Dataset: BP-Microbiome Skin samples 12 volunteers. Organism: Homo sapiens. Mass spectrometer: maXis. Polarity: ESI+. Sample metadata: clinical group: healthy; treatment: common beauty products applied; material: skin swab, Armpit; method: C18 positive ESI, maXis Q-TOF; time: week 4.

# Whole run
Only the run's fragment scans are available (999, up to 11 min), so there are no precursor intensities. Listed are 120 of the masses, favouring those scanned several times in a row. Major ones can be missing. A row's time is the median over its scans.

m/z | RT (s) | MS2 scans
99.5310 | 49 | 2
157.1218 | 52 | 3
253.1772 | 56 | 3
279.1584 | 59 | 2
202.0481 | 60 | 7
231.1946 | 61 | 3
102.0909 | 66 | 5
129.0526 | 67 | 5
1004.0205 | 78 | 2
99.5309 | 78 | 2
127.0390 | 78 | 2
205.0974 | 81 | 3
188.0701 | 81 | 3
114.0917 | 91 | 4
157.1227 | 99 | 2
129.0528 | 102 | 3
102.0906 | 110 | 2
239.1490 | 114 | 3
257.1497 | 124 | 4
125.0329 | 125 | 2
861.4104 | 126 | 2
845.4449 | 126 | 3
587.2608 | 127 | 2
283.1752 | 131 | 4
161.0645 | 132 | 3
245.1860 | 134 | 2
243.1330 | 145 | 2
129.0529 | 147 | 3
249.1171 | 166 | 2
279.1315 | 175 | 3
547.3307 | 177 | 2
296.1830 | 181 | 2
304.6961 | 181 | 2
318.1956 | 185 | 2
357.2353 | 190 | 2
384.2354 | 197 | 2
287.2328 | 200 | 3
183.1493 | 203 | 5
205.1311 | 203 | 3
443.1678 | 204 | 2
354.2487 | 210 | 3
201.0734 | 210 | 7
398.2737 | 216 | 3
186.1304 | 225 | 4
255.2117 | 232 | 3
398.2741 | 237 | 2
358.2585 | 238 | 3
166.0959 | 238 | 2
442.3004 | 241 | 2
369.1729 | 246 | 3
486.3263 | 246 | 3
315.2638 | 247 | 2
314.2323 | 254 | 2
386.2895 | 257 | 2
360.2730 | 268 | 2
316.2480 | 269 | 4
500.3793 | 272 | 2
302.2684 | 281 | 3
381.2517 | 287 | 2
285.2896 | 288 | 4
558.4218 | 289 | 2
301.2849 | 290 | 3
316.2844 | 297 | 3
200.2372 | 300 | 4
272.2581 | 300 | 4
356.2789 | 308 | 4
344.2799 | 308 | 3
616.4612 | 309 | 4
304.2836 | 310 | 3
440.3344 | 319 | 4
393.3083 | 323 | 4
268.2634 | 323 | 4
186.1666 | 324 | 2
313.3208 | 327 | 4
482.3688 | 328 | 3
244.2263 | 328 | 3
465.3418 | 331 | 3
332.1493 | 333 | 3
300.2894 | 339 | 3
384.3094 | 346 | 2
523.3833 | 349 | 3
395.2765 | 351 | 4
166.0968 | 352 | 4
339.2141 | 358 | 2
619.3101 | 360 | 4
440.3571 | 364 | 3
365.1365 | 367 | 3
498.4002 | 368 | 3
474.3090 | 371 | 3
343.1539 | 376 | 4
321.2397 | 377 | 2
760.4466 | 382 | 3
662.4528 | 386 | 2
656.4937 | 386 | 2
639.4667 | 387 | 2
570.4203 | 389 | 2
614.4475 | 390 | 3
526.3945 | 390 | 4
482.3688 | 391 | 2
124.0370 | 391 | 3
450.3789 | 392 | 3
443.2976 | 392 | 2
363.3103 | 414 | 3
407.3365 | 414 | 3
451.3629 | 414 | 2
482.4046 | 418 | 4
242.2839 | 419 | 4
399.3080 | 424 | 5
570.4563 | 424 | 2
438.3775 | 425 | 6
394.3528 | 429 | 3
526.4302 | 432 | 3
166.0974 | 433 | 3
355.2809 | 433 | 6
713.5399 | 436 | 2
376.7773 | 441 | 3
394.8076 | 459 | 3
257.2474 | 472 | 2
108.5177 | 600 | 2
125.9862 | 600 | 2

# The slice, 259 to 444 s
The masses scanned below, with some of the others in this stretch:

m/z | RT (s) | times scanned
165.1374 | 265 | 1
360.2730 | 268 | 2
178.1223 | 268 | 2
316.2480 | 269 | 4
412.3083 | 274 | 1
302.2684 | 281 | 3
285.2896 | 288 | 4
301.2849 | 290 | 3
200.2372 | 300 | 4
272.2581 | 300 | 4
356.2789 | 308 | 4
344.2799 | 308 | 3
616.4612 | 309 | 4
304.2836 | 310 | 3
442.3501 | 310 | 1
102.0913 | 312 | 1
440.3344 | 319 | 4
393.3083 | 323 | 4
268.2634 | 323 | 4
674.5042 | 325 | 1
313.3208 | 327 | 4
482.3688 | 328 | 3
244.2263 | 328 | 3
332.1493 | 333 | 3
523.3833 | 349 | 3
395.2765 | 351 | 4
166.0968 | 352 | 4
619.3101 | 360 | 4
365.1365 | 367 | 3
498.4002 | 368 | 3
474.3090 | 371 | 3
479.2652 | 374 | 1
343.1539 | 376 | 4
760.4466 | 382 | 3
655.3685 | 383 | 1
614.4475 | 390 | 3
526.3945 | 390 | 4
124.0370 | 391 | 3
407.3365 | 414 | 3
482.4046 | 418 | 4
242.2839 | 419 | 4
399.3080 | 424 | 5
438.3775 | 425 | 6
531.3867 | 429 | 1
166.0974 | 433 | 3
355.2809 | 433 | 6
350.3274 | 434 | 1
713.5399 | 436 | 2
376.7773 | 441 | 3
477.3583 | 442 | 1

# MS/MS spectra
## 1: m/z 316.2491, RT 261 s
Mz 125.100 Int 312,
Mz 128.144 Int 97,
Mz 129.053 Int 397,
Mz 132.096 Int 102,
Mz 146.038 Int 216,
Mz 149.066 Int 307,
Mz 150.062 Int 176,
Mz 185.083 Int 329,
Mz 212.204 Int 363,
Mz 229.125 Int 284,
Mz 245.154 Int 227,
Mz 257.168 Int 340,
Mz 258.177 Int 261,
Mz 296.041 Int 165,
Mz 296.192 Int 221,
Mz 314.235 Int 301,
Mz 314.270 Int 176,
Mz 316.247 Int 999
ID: Ion formula probably C17H34NO4+. This scan alone may not settle the call. Much of the strong signal is not assigned to this ion.

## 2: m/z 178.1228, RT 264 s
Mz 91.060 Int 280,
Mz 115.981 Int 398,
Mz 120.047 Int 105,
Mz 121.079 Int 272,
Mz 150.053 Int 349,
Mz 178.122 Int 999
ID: Ion formula probably C11H16NO+.

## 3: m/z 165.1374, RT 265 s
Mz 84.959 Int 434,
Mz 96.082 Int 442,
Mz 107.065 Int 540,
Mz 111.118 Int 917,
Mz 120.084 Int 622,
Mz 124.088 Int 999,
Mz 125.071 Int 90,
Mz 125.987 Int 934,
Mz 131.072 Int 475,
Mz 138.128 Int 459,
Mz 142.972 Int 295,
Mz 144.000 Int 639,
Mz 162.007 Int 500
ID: Fragments with one fitting formula: 138.128 C9H16N+, 111.118 C8H15+.

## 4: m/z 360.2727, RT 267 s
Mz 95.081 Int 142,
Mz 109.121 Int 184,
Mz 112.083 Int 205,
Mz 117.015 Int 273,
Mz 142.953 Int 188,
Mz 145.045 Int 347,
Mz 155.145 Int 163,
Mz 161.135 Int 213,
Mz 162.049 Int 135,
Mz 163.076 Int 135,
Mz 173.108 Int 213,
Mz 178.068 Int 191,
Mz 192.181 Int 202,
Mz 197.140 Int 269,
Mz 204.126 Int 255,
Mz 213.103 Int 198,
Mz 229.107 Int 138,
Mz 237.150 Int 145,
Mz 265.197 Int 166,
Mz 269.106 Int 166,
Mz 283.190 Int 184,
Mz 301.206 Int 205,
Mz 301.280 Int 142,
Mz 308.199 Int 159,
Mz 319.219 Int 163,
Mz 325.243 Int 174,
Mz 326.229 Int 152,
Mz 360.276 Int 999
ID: Ion formula probably C19H38NO5+. This scan alone may not settle the call. Much of the strong signal is not assigned to this ion.

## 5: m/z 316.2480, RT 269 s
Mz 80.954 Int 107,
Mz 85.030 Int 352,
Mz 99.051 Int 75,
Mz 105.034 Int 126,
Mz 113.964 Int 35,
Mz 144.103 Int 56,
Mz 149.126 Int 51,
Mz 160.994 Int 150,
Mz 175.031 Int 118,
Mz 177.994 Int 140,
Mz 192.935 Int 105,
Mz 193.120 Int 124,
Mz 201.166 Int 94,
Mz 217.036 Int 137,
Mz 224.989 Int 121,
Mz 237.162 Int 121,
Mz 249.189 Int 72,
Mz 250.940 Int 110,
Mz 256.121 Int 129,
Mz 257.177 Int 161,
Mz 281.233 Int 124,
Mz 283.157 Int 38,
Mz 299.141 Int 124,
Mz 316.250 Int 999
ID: Ion formula probably C17H34NO4+.

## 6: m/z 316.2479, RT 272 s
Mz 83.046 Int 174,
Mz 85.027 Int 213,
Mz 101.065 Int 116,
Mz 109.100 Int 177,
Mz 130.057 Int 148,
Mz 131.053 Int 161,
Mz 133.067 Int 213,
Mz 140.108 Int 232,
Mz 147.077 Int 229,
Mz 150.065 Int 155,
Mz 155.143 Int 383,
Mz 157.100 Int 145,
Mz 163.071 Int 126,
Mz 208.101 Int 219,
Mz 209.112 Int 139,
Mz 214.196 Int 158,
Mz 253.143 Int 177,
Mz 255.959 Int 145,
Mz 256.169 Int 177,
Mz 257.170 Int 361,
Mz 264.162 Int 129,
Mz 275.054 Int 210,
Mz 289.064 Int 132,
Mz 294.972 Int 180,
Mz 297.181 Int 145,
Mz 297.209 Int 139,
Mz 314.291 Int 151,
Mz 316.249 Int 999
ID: Ion formula probably C17H34NO4+. Much of the strong signal is not assigned to this ion.

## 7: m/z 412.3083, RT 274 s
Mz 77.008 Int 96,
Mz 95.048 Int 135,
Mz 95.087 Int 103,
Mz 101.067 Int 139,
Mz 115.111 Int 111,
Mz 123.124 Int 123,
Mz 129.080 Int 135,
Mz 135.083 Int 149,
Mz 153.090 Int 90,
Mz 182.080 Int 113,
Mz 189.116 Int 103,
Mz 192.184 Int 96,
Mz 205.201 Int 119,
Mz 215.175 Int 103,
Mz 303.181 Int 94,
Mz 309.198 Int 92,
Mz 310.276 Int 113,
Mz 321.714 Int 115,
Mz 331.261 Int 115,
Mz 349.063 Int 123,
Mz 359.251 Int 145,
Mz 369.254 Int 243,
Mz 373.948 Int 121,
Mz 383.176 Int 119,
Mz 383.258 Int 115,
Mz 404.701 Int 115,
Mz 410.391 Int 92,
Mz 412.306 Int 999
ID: Ion formula probably C23H42NO5+. This scan alone may not settle the call.

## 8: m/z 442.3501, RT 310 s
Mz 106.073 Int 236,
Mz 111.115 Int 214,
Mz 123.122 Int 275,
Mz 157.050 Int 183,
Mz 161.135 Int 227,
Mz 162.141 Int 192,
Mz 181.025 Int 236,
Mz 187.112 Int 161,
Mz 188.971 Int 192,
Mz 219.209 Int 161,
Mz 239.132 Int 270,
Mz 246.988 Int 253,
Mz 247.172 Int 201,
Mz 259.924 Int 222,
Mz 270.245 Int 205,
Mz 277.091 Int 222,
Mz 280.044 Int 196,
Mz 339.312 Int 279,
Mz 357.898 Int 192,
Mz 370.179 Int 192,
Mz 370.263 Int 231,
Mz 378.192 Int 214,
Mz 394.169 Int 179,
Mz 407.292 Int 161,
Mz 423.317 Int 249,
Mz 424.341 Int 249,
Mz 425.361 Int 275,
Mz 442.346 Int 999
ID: Precursor loses H2O to 424.341. Fragments with one fitting formula: 111.115 C8H15+.

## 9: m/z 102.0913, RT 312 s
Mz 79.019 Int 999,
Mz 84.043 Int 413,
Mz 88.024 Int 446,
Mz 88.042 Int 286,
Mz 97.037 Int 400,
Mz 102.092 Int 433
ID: Ion formula probably C5H12NO+. Much of the strong signal is not assigned to this ion.

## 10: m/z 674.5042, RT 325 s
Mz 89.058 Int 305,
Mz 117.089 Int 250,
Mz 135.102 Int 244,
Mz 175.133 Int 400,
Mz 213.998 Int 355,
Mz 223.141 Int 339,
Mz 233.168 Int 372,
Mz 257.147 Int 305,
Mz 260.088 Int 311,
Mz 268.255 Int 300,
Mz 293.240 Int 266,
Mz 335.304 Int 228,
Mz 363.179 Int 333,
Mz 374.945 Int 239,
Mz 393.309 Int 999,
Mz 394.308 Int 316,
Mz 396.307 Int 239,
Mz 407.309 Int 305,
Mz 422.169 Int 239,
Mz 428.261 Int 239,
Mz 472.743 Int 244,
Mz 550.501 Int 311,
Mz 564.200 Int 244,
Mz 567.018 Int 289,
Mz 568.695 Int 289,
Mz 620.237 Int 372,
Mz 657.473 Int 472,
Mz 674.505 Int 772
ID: Ion formula probably C33H72NO12+. This spectrum alone may not be enough to confirm it.

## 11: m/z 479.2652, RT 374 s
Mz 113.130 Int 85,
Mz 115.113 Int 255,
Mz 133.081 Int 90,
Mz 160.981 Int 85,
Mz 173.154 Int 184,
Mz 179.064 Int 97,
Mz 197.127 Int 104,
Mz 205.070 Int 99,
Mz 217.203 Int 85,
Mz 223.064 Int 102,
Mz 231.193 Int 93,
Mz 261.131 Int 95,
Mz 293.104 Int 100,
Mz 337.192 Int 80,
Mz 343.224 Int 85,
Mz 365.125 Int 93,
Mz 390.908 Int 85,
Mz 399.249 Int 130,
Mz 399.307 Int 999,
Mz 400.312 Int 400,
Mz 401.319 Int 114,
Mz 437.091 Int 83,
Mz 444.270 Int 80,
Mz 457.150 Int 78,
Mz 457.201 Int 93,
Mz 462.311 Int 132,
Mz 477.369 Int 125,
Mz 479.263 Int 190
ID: Tentatively CCCCCCCCCCCCCOCCOCCOCCOCCOS(=O)(=O)O or a related isomer (C21H44O8S, [M+Na]+). This scan alone may not settle the call.
Peaks:
- 115.113: C7H15O+
- 173.154: C10H21O2+
- 205.070: C8H13O6+
- 223.064: C8H15O5S+
- 293.104: C10H22NaO6S+
- 365.125: C13H26NaO8S+
- 399.307: C21H44NaO5+ (SO3 lost)
- 479.263: C21H44NaO8S+ (precursor)

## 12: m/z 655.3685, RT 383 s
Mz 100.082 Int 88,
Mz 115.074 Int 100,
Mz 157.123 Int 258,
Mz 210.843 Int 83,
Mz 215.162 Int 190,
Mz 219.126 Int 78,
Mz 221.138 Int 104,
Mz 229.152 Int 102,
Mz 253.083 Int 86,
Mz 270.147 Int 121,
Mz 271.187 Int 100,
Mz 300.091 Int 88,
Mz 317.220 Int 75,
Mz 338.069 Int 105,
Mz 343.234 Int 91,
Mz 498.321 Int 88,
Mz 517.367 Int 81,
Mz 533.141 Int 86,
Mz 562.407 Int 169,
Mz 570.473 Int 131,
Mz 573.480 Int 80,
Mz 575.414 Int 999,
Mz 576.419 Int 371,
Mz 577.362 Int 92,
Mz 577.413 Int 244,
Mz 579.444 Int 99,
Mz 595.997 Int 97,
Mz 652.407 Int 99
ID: Precursor loses SO3 to 575.414. Fragments with one fitting formula: 157.123 C9H17O2+.

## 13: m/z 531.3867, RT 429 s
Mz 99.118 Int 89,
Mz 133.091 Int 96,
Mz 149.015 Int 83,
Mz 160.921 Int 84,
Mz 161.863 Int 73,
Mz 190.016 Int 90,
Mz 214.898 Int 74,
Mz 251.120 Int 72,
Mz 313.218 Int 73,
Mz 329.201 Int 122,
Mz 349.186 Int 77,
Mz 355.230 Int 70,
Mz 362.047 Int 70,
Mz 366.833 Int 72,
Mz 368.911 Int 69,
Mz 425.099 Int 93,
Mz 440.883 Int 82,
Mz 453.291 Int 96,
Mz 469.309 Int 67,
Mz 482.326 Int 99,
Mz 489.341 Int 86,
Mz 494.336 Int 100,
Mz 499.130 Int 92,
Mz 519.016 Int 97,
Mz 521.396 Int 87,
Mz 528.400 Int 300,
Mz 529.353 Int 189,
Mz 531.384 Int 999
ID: Ion formula probably C27H56NaO8+. This ion alone may not settle the call.

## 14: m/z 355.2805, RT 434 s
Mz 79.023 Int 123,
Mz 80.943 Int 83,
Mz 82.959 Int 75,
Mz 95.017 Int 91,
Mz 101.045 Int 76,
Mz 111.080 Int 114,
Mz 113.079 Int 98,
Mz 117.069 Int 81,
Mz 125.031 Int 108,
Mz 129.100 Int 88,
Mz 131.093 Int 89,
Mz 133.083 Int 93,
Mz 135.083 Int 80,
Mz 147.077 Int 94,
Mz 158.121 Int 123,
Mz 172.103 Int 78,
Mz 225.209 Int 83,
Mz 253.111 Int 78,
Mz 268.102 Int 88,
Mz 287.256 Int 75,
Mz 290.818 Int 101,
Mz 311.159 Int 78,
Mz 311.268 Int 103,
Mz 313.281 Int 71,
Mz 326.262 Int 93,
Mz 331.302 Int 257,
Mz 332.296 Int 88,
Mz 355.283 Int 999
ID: Ion formula probably C19H40NaO4+. This ion alone may not settle the call.

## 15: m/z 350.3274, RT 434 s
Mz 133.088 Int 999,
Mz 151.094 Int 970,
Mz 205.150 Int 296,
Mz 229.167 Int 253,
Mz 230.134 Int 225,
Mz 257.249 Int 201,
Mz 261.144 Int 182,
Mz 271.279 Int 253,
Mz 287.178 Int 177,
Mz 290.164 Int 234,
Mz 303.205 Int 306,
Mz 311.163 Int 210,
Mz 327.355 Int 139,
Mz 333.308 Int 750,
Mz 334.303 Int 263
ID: Ion formula probably C19H44NO4+. This scan alone may not settle the call. Much of the strong signal is not assigned to this ion.

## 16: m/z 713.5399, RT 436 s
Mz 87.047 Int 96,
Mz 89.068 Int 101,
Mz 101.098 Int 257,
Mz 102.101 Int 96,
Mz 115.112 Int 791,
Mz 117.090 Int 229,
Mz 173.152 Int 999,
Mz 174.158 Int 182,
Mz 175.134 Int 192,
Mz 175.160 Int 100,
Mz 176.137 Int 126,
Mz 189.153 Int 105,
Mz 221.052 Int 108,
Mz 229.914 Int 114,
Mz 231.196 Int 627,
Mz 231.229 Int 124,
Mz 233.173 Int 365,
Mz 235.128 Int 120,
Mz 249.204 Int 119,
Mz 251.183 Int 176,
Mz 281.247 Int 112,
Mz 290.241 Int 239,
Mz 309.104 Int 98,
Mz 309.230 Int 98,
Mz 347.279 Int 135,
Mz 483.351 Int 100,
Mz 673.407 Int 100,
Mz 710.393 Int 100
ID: Ion formula probably C37H77O12+.
Candidates for C37H76O12 [M+H]+, with the chance of each:
- CCCCOCC(C)OCC(C)OCC(C)OCC(C)OCC(C)OCC(C)OCC(C)OCC(C)OCC(C)OCC(C)OCC(C)O: 0.20
- CCCCOCCCOCCCOCCCOCCCOCCCOCCCOCCCOCCCOCCCOCCCOCCCO: 0.11
- CCCCOC(C)COC(C)COC(C)COC(C)COC(C)COC(C)COC(C)COC(C)COC(C)COC(C)COC(C)CO: 0.09
- something else: 0.60
Peaks:
- 115.112: C7H15O+
- 117.090: C6H13O2+
- 173.152: C10H21O2+
- 175.134: C9H19O3+
- 231.196: C13H27O3+
- 233.173: C12H25O4+
- 249.204: C13H29O4+
- 281.247: C18H33O2+
- 347.279: C19H39O5+
- 483.351: C24H51O9+

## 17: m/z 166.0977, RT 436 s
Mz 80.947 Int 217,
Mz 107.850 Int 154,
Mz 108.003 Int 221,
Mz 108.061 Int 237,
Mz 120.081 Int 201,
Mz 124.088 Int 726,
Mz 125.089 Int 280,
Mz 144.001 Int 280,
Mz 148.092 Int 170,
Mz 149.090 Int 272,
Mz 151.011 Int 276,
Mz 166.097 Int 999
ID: Ion formula probably C8H12N3O+. This scan alone may not settle the call.

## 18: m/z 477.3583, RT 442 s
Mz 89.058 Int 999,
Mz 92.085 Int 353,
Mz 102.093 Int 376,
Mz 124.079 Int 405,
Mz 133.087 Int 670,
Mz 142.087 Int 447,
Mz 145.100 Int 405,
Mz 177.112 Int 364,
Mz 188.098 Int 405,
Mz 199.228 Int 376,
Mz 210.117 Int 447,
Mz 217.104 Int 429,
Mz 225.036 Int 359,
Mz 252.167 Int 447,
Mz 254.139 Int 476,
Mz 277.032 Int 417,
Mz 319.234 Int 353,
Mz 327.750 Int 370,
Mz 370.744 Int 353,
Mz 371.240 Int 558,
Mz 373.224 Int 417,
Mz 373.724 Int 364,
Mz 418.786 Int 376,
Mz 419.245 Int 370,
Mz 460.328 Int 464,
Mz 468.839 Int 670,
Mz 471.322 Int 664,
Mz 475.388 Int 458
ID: Ion formula probably C29H49O5+. This scan alone may not settle the call. Much of the strong signal is not assigned to this ion.

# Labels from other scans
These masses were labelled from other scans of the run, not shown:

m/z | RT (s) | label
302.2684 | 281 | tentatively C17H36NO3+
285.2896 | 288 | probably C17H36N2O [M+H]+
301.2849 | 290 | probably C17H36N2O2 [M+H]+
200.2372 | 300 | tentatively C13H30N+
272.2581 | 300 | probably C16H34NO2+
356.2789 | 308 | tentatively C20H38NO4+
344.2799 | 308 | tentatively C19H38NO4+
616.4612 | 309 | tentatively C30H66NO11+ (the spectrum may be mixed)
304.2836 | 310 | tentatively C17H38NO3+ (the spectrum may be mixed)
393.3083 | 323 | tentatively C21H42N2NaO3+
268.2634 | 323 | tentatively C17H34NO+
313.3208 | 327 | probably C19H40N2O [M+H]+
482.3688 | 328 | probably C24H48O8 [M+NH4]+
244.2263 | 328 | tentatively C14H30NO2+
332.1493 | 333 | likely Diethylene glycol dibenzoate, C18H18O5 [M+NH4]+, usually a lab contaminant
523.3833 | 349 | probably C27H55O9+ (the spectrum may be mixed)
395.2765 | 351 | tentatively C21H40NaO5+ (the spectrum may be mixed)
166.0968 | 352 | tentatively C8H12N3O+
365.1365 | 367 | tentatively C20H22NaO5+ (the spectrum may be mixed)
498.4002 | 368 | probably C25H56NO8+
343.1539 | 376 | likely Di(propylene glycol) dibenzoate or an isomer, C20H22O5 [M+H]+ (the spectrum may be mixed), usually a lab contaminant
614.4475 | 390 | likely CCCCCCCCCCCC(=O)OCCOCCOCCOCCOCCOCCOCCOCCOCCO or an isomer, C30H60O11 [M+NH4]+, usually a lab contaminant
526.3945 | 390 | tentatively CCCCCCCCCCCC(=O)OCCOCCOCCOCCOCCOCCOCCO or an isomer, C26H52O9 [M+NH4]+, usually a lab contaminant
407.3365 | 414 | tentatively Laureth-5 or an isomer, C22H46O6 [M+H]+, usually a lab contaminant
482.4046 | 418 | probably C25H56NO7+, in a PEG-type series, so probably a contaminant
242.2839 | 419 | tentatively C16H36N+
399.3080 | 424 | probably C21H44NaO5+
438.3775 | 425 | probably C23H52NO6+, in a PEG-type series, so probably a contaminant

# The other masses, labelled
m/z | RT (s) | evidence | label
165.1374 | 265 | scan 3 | unlabelled
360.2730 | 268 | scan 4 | tentatively C19H38NO5+ (the spectrum may be mixed)
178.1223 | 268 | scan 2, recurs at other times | tentatively C11H16NO+ (perhaps background, or a peak's tail)
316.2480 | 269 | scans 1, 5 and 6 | tentatively C17H34NO4+ (the spectrum may be mixed)
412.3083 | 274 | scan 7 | tentatively C23H42NO5+
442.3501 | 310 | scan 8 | unlabelled
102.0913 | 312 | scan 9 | tentatively C5H12NO+ (the spectrum may be mixed)
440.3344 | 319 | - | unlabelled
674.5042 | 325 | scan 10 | tentatively C33H72NO12+
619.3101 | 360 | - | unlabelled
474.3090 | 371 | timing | probably [M+NH4]+ of the molecule that gives 479.2652 (tentatively CCCCCCCCCCCCCOCCOCCOCCOCCOS(=O)(=O)O or an isomer), usually a lab contaminant
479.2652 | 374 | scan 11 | tentatively CCCCCCCCCCCCCOCCOCCOCCOCCOS(=O)(=O)O or an isomer, C21H44O8S [M+Na]+, usually a lab contaminant
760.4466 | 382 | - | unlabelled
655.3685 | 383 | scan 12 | unlabelled
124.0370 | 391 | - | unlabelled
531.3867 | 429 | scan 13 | tentatively C27H56NaO8+
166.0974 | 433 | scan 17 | tentatively C8H12N3O+
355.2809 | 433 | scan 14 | tentatively C19H40NaO4+
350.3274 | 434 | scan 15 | tentatively C19H44NO4+ (the spectrum may be mixed), in a PEG-type series, so probably a contaminant
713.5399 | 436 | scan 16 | tentatively C37H77O12+
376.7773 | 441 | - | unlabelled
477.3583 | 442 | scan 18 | tentatively C29H49O5+ (the spectrum may be mixed)

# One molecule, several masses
- At 374 s, 2 masses probably come from one molecule, tentatively CCCCCCCCCCCCCOCCOCCOCCOCCOS(=O)(=O)O or an isomer (C21H44O8S), usually a lab contaminant: 479.2652 [M+Na]+ and 474.3090 [M+NH4]+.